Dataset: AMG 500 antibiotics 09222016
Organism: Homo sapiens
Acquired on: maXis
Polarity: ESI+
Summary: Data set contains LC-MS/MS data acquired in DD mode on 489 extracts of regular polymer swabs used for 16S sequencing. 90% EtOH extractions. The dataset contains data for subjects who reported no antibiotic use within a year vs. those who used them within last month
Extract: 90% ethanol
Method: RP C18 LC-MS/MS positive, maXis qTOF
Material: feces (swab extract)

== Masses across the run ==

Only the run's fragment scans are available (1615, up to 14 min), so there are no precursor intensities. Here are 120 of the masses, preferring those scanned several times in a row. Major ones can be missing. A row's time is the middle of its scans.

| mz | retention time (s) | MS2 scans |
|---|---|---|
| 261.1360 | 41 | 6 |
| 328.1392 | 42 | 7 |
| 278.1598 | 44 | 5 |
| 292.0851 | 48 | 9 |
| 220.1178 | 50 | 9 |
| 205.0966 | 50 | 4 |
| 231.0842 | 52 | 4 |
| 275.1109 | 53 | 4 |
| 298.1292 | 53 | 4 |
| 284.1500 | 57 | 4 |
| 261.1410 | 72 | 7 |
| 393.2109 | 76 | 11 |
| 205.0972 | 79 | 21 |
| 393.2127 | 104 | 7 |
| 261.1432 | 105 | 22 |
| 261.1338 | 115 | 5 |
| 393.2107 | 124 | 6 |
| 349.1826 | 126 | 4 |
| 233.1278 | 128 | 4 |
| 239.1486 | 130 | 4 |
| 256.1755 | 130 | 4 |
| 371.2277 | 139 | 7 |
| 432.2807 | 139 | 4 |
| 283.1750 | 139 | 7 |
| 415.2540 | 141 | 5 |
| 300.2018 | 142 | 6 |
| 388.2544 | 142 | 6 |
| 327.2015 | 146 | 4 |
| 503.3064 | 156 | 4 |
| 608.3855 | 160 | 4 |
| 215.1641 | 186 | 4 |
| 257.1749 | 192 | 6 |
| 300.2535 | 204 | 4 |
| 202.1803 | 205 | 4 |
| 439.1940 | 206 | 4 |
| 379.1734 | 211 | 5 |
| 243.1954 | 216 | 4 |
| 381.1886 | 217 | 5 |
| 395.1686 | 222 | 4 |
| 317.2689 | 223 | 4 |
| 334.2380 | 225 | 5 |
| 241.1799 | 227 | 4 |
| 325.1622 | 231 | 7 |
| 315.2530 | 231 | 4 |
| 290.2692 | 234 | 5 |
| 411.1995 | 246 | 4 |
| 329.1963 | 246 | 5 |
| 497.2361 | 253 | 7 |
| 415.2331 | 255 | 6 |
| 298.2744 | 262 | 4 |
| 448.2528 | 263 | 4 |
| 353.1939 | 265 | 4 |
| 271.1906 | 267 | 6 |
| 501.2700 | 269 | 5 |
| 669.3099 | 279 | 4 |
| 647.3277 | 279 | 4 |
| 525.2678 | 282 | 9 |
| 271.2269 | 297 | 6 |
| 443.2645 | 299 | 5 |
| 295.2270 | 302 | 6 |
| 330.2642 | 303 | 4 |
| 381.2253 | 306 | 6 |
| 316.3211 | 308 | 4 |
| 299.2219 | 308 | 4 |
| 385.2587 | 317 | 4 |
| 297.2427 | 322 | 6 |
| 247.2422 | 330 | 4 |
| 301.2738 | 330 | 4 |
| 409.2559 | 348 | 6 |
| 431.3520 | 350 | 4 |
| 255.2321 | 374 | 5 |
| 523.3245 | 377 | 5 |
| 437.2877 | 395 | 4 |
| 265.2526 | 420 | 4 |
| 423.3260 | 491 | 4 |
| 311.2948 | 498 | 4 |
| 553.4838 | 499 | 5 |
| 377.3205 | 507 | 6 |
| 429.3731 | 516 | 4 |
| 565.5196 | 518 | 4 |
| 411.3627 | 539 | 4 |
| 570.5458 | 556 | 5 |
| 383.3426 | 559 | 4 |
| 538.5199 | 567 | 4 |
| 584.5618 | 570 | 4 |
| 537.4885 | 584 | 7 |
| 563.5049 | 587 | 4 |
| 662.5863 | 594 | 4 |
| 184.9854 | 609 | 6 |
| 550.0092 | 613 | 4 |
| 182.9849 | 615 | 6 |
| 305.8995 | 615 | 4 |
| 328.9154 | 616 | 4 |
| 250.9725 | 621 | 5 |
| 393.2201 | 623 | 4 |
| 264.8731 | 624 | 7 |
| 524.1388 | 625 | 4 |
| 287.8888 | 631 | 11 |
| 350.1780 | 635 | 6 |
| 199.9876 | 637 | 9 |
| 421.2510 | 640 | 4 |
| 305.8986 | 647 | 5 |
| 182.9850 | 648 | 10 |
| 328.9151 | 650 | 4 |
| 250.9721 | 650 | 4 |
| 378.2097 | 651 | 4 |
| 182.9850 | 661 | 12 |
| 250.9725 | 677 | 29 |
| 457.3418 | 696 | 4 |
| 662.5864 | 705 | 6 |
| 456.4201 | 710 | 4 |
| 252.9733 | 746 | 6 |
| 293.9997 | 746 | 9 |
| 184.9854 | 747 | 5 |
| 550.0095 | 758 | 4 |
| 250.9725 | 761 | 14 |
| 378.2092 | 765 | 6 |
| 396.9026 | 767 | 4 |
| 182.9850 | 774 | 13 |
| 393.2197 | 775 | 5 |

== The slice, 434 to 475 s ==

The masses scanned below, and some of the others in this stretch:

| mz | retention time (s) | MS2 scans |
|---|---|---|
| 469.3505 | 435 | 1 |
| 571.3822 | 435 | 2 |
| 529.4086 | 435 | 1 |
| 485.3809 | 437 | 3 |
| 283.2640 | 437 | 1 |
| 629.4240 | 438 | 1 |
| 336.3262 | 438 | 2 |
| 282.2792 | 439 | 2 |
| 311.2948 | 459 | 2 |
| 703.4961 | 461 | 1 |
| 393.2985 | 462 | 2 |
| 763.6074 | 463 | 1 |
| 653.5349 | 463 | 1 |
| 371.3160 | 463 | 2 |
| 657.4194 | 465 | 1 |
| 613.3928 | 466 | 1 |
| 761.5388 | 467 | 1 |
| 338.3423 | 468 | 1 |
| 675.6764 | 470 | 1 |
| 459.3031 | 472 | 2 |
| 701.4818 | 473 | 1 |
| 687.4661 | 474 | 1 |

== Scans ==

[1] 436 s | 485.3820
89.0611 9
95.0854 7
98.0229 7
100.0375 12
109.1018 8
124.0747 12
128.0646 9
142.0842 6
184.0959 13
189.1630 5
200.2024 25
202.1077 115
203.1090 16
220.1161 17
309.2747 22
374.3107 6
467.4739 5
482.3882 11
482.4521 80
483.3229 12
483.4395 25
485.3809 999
Composition C26H54NaO6+; not identified further. This ion alone may not settle the call.

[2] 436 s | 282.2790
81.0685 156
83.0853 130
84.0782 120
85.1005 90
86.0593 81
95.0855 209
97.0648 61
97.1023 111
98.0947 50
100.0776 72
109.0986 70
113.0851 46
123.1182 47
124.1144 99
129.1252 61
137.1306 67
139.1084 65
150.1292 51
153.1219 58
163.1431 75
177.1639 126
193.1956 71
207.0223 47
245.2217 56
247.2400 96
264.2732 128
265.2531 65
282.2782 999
Composition C18H36NO+; not identified further.

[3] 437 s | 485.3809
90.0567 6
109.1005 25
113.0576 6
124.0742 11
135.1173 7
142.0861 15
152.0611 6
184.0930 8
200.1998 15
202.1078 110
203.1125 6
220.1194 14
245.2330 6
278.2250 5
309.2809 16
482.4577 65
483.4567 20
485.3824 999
Best ion formula, uncertain: C26H54NaO6+. This ion alone may not settle the call.

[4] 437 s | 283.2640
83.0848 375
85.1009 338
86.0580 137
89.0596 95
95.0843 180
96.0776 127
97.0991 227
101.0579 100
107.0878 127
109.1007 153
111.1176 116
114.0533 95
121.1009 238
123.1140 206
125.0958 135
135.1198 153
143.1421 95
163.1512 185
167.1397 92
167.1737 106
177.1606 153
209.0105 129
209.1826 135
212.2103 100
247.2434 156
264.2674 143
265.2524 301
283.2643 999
Mass differences fit H2O to 265.2524. By mass alone: 143.1421 C9H19O+, 125.0958 C8H13O+, 109.1007 C8H13+, 89.0596 C4H9O2+, 85.1009 C6H13+, 83.0848 C6H11+. Often a marker: 89.0596 (polyethylene glycol unit); isomers are possible. No confident formula. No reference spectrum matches.

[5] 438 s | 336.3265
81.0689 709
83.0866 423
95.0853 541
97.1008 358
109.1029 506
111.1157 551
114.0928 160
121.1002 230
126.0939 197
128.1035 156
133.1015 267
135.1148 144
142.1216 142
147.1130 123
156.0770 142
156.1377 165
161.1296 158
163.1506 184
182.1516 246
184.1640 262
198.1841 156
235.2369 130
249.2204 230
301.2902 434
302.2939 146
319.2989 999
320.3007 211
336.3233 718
A weak lead: FA 22:2 amide, C22H41NO, [M+H]+. (p = 0.64).
Peaks: m/z 81.0689 C6H9+; m/z 95.0853 C7H11+; m/z 97.1008 C7H13+; m/z 111.1157 C8H15+; m/z 121.1002 C9H13+; m/z 133.1015 C10H13+; m/z 142.1216 C8H16NO+; m/z 156.1377 C9H18NO+; m/z 198.1841 C12H24NO+; m/z 249.2204 C17H29O+; m/z 319.2989 C22H39O+; m/z 336.3233 precursor

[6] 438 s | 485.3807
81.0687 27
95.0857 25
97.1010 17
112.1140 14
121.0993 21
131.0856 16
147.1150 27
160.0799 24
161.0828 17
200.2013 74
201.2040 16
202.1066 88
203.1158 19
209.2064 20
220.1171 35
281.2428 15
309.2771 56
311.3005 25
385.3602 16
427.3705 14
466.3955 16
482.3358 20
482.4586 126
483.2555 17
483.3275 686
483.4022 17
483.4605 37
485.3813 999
Composition C26H54NaO6+; not identified further. This ion alone may not settle the call.

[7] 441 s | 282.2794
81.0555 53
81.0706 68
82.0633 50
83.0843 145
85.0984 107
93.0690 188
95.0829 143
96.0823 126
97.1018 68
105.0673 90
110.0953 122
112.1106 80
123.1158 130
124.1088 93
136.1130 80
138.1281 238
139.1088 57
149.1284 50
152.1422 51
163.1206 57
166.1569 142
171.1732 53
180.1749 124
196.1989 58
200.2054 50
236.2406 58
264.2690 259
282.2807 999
Mass differences fit H2O to 264.2690. No confident formula. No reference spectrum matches.

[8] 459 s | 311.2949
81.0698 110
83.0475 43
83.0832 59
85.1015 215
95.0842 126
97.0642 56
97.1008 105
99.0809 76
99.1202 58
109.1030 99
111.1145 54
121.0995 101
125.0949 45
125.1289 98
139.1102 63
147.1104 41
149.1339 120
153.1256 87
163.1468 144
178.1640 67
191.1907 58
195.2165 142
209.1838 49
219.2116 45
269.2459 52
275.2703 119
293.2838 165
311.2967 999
Mass differences fit H2O to 293.2838, C3H6 to 269.2459. By mass alone: 97.1008 C7H13+, 97.0642 C6H9O+, 81.0698 C6H9+. No confident formula. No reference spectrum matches.

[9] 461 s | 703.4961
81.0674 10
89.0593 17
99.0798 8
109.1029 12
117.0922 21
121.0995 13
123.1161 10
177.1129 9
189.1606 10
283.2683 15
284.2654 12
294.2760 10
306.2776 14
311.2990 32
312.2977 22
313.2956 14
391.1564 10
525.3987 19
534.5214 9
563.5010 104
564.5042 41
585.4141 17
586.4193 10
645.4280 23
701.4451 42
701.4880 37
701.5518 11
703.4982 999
By mass alone: 123.1161 C9H15+, 99.0798 C6H11O+, 89.0593 C4H9O2+. Often a marker: 89.0593 (polyethylene glycol unit); isomers are possible. No confident formula. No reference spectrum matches.

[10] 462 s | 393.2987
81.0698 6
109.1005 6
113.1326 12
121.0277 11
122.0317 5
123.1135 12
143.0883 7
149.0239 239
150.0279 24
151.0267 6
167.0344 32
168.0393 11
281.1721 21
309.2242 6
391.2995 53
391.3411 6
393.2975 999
Composition C22H42NaO4+; not identified further. This ion alone may not settle the call.

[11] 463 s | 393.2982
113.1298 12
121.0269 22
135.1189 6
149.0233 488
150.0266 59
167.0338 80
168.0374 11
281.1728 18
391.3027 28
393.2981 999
Composition C22H42NaO4+; not identified further. This ion alone may not settle the call.

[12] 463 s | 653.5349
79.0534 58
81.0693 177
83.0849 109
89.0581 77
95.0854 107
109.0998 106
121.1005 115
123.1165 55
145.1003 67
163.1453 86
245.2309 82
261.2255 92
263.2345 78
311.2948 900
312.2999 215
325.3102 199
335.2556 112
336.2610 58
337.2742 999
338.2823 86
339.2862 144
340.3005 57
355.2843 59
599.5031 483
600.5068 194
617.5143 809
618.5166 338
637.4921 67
By mass alone: 145.1003 C11H13+, 123.1165 C9H15+, 121.1005 C9H13+, 95.0854 C7H11+, 83.0849 C6H11+, 81.0693 C6H9+, 79.0534 C6H7+. No confident formula. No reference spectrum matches.

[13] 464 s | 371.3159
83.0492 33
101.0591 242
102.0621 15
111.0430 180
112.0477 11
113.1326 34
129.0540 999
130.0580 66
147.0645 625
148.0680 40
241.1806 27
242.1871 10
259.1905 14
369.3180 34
[M+H]+ of Di(2-ethylhexyl) adipate (C22H42O4); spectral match. CCCCC(CC)COC(=O)CCCCC(=O)OCC(CC)CCCC. Belongs to Lipids and lipid-like molecules > Fatty Acyls.
Peaks: m/z 101.0591 C5H9O2+; m/z 111.0430 C6H7O2+; m/z 129.0540 C6H9O3+; m/z 147.0645 C6H11O4+; m/z 259.1905 C14H27O4+

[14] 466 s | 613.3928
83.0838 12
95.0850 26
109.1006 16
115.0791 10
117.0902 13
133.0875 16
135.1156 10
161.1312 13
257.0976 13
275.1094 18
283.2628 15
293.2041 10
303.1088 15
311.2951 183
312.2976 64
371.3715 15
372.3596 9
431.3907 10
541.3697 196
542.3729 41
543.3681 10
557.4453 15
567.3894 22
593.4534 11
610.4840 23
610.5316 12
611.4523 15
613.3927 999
By mass alone: 117.0902 C6H13O2+, 109.1006 C8H13+, 95.0850 C7H11+. No confident formula. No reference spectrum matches.

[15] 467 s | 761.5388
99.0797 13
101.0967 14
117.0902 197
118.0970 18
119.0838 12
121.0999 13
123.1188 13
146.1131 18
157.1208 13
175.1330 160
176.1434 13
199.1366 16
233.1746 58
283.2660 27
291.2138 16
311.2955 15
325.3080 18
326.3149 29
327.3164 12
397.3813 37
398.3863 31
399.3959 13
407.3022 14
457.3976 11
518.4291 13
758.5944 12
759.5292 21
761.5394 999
By mass alone: 118.0970 C4H12N3O+, 117.0902 C6H13O2+, 99.0797 C6H11O+. No confident formula. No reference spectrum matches.

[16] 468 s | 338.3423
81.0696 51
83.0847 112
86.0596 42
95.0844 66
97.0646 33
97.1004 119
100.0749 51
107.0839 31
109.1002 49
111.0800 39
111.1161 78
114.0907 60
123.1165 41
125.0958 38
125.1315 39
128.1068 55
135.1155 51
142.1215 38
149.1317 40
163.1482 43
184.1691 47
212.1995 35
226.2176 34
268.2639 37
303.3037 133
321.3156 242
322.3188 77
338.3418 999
A weak lead: FA 22:1 amide, C22H43NO, [M+H]+. (p = 0.50).
Peaks: m/z 81.0696 C6H9+; m/z 83.0847 C6H11+; m/z 86.0596 C4H8NO+; m/z 95.0844 C7H11+; m/z 97.0646 C6H9O+; m/z 97.1004 C7H13+; m/z 100.0749 C5H10NO+; m/z 109.1002 C8H13+; m/z 111.0800 C7H11O+; m/z 111.1161 C8H15+; m/z 114.0907 C6H12NO+; m/z 123.1165 C9H15+; m/z 125.0958 C8H13O+; m/z 125.1315 C9H17+; m/z 128.1068 C7H14NO+; m/z 135.1155 C10H15+; m/z 142.1215 C8H16NO+; m/z 149.1317 C11H17+; m/z 163.1482 C12H19+; m/z 184.1691 C11H22NO+; m/z 212.1995 C13H26NO+; m/z 303.3037 C22H39+; m/z 338.3418 precursor

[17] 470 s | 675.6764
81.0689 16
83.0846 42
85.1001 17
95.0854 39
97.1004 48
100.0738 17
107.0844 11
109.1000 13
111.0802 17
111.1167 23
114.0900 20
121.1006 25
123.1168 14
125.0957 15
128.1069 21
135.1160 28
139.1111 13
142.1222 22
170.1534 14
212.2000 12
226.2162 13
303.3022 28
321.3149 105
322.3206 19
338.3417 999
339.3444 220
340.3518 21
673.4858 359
Comes out with scan 16, and together they fit one molecule, C22H43NO, as [M+H]+ there and [2M+H]+ here. So this ion is probably C44H87N2O2+.
Peaks: m/z 83.0846 C6H11+; m/z 97.1004 C7H13+; m/z 321.3149 C22H41O+; m/z 338.3417 C22H44NO+

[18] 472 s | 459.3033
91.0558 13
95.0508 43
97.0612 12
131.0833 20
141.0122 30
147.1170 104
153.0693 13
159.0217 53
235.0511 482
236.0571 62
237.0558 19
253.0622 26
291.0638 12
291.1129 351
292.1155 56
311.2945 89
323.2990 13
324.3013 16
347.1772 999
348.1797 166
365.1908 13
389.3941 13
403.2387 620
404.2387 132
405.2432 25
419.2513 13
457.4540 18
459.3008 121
Ion C28H44O3P+, likely [M+H]+ of C28H43O3P; structure open. (p = 0.88). Class: Benzene and substituted derivatives.
Structure candidates for C28H43O3P [M+H]+, most likely first: bis(2,4-ditert-butylphenyl) hydrogen phosphite, CC(C)(C)c1ccc(OP(O)Oc2ccc(C(C)(C)C)cc2C(C)(C)C)c(C(C)(C)C)c1: 0.49; bis(3,5-ditert-butylphenyl) hydrogen phosphite, CC(C)(C)c1cc(OP(O)Oc2cc(C(C)(C)C)cc(C(C)(C)C)c2)cc(C(C)(C)C)c1: 0.03; bis(3,4-ditert-butylphenyl) hydrogen phosphite, CC(C)(C)c1ccc(OP(O)Oc2ccc(C(C)(C)C)c(C(C)(C)C)c2)cc1C(C)(C)C: 0.03; something else: 0.45
Peaks: m/z 147.1170 C11H15+; m/z 235.0511 C12H12O3P+; m/z 291.1129 C16H20O3P+; m/z 403.2387 C24H36O3P+; m/z 459.3008 precursor

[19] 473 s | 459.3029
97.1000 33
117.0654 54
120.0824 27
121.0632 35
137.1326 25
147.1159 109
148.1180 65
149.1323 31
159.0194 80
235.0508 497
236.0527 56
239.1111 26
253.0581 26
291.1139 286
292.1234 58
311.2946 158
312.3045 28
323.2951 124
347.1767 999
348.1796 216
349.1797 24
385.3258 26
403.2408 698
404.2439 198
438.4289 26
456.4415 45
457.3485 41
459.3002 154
By mass alone: 147.1159 C11H15+, 117.0654 C4H9N2O2+. No confident formula. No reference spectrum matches.

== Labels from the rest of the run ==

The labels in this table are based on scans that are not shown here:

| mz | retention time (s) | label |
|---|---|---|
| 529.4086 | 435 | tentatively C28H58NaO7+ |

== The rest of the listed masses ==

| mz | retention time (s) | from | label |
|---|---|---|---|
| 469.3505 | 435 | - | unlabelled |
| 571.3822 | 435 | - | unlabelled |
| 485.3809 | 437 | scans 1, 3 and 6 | probably C26H54NaO6+ |
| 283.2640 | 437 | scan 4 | unlabelled |
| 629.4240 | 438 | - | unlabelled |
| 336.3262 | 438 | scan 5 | tentatively FA 22:2 amide, C22H41NO [M+H]+, usually a lab contaminant |
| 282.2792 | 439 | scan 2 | probably C18H36NO+ |
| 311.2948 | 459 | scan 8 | unlabelled |
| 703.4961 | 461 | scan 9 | unlabelled |
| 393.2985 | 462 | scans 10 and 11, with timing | probably [M+Na]+ of the molecule that gives 371.3160 (putatively Di(2-ethylhexyl) adipate), usually a lab contaminant |
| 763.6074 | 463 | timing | probably [2M+Na]+ of the molecule that gives 371.3160 (putatively Di(2-ethylhexyl) adipate), usually a lab contaminant |
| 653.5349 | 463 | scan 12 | unlabelled |
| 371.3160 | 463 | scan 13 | putatively Di(2-ethylhexyl) adipate, C22H42O4 [M+H]+, usually a lab contaminant |
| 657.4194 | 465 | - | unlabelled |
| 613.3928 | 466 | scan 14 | unlabelled |
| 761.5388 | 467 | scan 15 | unlabelled |
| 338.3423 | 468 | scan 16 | tentatively FA 22:1 amide, C22H43NO [M+H]+, usually a lab contaminant |
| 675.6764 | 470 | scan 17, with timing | probably [2M+H]+ of the molecule that gives 338.3423 (tentatively FA 22:1 amide), usually a lab contaminant |
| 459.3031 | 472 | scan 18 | probably C28H43O3P [M+H]+ |
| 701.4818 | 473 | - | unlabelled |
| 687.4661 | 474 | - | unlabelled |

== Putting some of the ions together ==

- At 463 s, 3 masses probably come from one molecule, putatively Di(2-ethylhexyl) adipate (C22H42O4), usually a lab contaminant: 371.3160 [M+H]+, 393.2985 [M+Na]+ and 763.6074 [2M+Na]+.
- At 468 s, 2 masses probably come from one molecule, tentatively FA 22:1 amide (C22H43NO), usually a lab contaminant: 338.3423 [M+H]+ and 675.6764 [2M+H]+.